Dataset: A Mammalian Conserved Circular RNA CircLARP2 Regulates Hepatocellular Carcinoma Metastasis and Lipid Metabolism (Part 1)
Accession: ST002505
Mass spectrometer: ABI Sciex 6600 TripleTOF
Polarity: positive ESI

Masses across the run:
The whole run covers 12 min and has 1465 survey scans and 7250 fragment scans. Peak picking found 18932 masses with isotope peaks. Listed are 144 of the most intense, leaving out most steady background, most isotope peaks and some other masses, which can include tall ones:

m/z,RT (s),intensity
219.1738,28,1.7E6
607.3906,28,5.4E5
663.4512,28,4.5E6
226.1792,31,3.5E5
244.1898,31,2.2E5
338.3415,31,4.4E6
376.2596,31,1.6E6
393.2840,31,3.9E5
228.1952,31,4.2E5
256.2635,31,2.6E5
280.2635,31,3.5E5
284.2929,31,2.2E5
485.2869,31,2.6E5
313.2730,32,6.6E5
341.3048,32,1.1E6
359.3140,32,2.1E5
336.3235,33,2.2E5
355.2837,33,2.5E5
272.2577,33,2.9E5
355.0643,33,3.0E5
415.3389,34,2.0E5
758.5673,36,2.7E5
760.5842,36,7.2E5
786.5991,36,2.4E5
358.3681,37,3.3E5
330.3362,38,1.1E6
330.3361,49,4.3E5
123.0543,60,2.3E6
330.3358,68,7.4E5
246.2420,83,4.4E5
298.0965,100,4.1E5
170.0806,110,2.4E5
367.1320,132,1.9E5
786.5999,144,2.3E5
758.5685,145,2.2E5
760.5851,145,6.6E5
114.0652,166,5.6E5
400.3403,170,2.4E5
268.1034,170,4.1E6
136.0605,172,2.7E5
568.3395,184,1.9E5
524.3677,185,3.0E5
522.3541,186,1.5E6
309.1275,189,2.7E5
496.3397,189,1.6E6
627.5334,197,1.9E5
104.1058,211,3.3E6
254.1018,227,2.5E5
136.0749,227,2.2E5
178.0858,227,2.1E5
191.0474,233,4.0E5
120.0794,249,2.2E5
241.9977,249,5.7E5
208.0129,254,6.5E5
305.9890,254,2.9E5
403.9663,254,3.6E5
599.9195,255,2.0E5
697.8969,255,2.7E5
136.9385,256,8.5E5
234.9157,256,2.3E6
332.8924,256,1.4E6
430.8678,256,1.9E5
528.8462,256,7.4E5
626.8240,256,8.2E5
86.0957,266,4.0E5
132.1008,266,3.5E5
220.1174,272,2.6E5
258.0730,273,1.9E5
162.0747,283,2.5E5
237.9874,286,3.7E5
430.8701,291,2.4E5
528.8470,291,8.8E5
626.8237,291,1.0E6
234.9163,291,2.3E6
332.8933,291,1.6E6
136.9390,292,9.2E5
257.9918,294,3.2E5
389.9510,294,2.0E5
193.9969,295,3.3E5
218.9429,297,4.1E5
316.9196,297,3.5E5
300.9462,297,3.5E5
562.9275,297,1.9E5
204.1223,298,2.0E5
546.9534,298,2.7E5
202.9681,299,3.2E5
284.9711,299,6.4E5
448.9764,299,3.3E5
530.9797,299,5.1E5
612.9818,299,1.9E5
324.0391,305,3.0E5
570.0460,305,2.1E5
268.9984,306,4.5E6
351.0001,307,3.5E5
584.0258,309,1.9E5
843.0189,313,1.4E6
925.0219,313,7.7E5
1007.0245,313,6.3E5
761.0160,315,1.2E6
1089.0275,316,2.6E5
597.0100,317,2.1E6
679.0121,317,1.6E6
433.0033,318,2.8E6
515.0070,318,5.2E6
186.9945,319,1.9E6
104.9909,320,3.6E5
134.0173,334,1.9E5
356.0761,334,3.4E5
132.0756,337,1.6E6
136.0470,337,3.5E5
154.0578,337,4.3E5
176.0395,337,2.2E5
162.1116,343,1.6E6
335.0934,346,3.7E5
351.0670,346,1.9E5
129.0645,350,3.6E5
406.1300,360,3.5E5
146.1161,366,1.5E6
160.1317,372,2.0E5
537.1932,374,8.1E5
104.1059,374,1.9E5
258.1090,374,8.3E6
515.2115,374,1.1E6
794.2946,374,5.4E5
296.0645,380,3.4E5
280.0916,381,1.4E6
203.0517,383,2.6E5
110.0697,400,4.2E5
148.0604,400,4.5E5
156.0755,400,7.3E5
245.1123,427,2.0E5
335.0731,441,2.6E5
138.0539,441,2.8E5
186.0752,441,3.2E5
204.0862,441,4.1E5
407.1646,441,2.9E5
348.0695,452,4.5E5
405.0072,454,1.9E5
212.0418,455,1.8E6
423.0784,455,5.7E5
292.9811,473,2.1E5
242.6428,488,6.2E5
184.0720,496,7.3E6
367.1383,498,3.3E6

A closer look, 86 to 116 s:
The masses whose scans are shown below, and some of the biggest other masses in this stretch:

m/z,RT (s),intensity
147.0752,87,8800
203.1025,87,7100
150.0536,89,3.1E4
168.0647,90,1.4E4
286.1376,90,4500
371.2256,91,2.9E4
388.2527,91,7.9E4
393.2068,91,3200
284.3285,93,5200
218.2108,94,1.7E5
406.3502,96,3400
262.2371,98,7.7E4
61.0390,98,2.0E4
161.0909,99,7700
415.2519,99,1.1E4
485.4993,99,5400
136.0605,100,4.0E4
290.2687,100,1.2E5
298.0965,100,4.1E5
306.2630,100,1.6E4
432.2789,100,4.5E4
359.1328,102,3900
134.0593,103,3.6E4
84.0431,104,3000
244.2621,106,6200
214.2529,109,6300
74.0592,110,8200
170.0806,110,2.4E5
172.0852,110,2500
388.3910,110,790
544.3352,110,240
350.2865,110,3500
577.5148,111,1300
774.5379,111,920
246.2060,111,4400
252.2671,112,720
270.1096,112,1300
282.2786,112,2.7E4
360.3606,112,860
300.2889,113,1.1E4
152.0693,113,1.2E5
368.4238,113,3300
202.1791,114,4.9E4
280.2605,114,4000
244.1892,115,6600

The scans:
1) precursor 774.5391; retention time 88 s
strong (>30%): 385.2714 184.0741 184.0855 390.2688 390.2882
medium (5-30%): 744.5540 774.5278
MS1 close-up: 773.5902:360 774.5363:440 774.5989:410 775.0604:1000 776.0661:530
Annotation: Tentative composition C45H77NO7P+. Estimated probability 0.85. The spectrum may be mixed.

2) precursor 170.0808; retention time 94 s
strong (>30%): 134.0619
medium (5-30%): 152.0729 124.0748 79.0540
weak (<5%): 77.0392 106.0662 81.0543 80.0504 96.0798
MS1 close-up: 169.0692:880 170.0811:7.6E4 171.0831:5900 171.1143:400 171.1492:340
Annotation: The ion is C8H12NO3+. This scan alone may not settle the call.

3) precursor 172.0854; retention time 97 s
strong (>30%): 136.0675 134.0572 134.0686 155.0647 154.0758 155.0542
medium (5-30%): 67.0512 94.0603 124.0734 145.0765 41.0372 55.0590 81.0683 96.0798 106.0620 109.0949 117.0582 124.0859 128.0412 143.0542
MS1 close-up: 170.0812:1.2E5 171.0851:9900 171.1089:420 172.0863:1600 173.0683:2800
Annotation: Mass differences fit H2O to 154.0758. Small ions: 41.0372 C3H5+. The spectrum may be mixed.

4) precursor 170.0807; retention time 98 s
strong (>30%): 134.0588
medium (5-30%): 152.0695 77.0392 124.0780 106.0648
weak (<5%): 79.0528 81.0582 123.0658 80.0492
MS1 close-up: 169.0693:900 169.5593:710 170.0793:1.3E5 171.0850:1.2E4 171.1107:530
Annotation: [M+H]+, C8H11NO3, Cc1ncc(CO)c(CO)c1O, pyridoxine [level 2].
Assigned peaks: m/z 77.0392 C6H5+ (C2H7NO3 lost); m/z 79.0528 C6H7+ (C2H5NO3 lost); m/z 80.0492 C5H6N+ (C3H6O3 lost); m/z 106.0648 C7H8N+ (CH2O2 + H2O lost); m/z 134.0588 C8H8NO+ (2 H2O lost); m/z 152.0695 C8H10NO2+ (H2O lost)

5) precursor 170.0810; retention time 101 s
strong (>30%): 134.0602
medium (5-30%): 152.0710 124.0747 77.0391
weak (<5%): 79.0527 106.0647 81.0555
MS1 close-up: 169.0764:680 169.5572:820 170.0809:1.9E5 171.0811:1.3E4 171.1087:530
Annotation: [M+H]+, C8H11NO3, Cc1ncc(CO)c(CO)c1O, pyridoxine [level 2].
Assigned peaks: m/z 77.0391 C6H5+ (C2H7NO3 lost); m/z 79.0527 C6H7+ (C2H5NO3 lost); m/z 106.0647 C7H8N+ (CH2O2 + H2O lost); m/z 124.0747 C7H10NO+ (CH2O2 lost); m/z 134.0602 C8H8NO+ (2 H2O lost); m/z 152.0710 C8H10NO2+ (H2O lost)

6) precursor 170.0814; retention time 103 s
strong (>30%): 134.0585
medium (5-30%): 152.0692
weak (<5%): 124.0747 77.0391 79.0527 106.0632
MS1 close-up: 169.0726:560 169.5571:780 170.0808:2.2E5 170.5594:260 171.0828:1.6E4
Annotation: Neutral formula C8H11NO3 ([M+H]+); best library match pyridoxine, SMILES c1(C)ncc(CO)c(CO)c1O.
Assigned peaks: m/z 77.0391 C6H5+ (C2H7NO3 lost); m/z 79.0527 C6H7+ (C2H5NO3 lost); m/z 124.0747 C7H10NO+ (CH2O2 lost); m/z 134.0585 C8H8NO+ (2 H2O lost); m/z 152.0692 C8H10NO2+ (H2O lost)

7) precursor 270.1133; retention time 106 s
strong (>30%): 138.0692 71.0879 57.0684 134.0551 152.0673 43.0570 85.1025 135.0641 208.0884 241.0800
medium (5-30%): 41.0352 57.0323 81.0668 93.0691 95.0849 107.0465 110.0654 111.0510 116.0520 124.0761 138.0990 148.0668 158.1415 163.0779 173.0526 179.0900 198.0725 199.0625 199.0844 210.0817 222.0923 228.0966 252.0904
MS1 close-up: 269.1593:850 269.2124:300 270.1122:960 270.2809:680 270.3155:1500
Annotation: Small ions: 85.1025 C6H13+, 57.0684 C4H9+, 57.0323 C3H5O+. The spectrum may be mixed.

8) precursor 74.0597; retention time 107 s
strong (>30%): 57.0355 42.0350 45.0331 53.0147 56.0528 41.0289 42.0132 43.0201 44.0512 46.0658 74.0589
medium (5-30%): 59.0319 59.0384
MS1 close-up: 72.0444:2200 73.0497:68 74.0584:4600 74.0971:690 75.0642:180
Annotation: Ion C3H8NO+, likely [M+H]+ of C3H7NO; structure open.

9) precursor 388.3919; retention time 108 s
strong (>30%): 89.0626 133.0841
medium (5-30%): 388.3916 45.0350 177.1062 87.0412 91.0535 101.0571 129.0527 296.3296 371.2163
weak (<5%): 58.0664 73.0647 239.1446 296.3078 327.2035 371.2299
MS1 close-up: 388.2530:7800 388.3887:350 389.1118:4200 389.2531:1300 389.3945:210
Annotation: Tentative composition C27H50N+. Some main peaks are unassigned, so the spectrum may be mixed. The spectrum may be mixed.

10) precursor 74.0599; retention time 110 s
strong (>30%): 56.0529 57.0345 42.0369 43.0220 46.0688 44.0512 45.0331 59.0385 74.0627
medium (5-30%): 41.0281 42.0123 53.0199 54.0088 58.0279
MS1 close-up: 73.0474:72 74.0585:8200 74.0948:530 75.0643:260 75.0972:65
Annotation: Ion C3H8NO+, likely [M+H]+ of C3H7NO; structure open.

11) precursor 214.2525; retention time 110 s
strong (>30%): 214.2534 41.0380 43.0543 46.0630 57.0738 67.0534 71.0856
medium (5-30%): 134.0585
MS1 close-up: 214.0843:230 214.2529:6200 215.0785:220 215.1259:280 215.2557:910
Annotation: The ion is C14H32N+. Estimated probability 1.00.
Assigned peaks: m/z 41.0380 C3H5+; m/z 43.0543 C3H7+; m/z 71.0856 C5H11+; m/z 214.2534 C14H32N+ precursor

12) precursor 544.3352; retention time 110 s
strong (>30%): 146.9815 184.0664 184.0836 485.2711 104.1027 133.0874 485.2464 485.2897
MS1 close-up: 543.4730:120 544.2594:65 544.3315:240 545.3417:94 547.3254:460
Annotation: Tentative composition C28H51NO7P+. This scan alone may not settle the call.

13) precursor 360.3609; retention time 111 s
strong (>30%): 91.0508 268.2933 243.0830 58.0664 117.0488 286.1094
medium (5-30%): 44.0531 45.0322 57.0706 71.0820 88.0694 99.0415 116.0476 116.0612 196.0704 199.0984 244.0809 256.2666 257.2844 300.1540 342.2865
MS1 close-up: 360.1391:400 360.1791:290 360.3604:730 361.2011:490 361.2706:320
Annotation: The ion is C25H46N+. Some main peaks are unassigned, so the spectrum may be mixed. The spectrum may be mixed.

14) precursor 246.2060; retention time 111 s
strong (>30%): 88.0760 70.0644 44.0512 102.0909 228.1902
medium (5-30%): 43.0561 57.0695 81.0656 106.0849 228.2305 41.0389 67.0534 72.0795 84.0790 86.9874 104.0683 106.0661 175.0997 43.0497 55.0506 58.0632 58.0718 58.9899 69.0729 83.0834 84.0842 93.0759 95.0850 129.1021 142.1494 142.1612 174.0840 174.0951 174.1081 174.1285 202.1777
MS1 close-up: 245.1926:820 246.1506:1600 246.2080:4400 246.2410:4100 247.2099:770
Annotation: Tentative composition C13H28NO3+. Estimated probability 0.53. The spectrum may be mixed.
Assigned peaks: m/z 41.0389 C3H5+; m/z 57.0695 C4H9+; m/z 67.0534 C5H7+; m/z 70.0644 C4H8N+; m/z 72.0795 C4H10N+; m/z 88.0760 C4H10NO+; m/z 95.0850 C7H11+; m/z 102.0909 C5H12NO+; m/z 106.0661 C7H8N+; m/z 106.0849 C4H12NO2+

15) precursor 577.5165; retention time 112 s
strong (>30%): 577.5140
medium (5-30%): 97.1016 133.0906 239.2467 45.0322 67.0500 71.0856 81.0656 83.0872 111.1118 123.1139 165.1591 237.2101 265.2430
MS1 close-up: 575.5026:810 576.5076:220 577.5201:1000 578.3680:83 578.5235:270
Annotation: Tentative composition C37H69O4+. The call may need more than this one scan.

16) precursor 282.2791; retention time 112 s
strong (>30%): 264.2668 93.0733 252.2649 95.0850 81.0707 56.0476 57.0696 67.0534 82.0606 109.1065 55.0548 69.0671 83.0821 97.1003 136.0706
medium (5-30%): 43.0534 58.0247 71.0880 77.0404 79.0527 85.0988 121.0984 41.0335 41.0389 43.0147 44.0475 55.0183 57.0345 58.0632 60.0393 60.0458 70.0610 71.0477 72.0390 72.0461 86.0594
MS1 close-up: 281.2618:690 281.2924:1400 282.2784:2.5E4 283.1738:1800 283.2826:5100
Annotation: Small ions: 97.1003 C7H13+, 86.0594 C4H8NO+, 81.0707 C6H9+, 57.0696 C4H9+, 57.0345 C3H5O+, 55.0548 C4H7+, 55.0183 C3H3O+, 43.0534 C3H7+, 41.0389 C3H5+.

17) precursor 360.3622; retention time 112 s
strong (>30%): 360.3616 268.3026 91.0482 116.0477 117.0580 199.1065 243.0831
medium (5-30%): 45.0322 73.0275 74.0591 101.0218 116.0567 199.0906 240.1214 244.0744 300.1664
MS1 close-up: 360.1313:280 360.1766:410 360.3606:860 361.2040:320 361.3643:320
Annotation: Tentative composition C25H46N+. This scan alone may not settle the call. Some main peaks are unassigned, so the spectrum may be mixed. The spectrum may be mixed.

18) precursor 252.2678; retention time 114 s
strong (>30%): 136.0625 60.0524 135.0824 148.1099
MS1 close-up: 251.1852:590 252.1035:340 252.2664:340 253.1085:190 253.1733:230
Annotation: Tentative composition C17H34N+. May be an in-source fragment. Some main peaks are unassigned, so the spectrum may be mixed. The spectrum may be mixed.

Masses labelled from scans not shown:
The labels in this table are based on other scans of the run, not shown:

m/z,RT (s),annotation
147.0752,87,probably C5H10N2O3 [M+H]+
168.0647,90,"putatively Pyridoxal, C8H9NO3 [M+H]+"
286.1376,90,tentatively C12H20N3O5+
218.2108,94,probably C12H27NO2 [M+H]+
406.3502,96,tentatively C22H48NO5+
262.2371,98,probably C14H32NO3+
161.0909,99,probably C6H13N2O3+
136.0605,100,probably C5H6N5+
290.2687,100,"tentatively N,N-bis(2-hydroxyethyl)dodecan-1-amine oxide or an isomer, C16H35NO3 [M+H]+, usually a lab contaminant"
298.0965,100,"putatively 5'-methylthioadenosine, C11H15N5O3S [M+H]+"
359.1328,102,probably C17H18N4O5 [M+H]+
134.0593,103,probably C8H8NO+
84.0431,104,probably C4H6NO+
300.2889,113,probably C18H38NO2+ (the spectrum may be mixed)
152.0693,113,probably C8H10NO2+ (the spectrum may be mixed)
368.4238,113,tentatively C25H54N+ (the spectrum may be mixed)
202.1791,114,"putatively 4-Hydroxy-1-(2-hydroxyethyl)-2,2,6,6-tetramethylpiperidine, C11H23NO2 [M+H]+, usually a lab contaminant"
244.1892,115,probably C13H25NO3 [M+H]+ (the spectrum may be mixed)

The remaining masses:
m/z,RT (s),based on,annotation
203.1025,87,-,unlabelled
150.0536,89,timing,probably [M+H-H2O]+ of the molecule that gives 168.0647 (putatively Pyridoxal)
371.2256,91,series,"likely an ethoxylated polymer, one of a series with steps of C2H4O"
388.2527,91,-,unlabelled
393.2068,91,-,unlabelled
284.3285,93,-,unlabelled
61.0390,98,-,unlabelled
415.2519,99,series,"likely an ethoxylated polymer, one of a series with steps of C2H4O"
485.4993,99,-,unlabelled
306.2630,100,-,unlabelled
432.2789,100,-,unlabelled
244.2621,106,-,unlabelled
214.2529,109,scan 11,C14H32N+
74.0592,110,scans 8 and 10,probably C3H7NO [M+H]+
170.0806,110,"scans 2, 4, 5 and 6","putatively pyridoxine, C8H11NO3 [M+H]+"
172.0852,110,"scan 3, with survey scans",probably an isotope peak of 170.0806
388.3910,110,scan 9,tentatively C27H50N+ (the spectrum may be mixed)
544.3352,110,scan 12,tentatively C28H51NO7P+
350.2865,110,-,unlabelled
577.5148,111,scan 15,tentatively C37H69O4+
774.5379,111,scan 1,tentatively C45H77NO7P+ (the spectrum may be mixed)
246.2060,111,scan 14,tentatively C13H28NO3+ (the spectrum may be mixed)
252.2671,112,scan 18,tentatively C17H34N+ (the spectrum may be mixed)
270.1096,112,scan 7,unlabelled
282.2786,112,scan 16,unlabelled
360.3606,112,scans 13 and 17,probably C25H46N+ (the spectrum may be mixed)
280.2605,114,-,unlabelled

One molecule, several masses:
- At 90 s, 2 masses probably come from one molecule, putatively Pyridoxal (C8H9NO3): 168.0647 [M+H]+ and 150.0536 [M+H-H2O]+.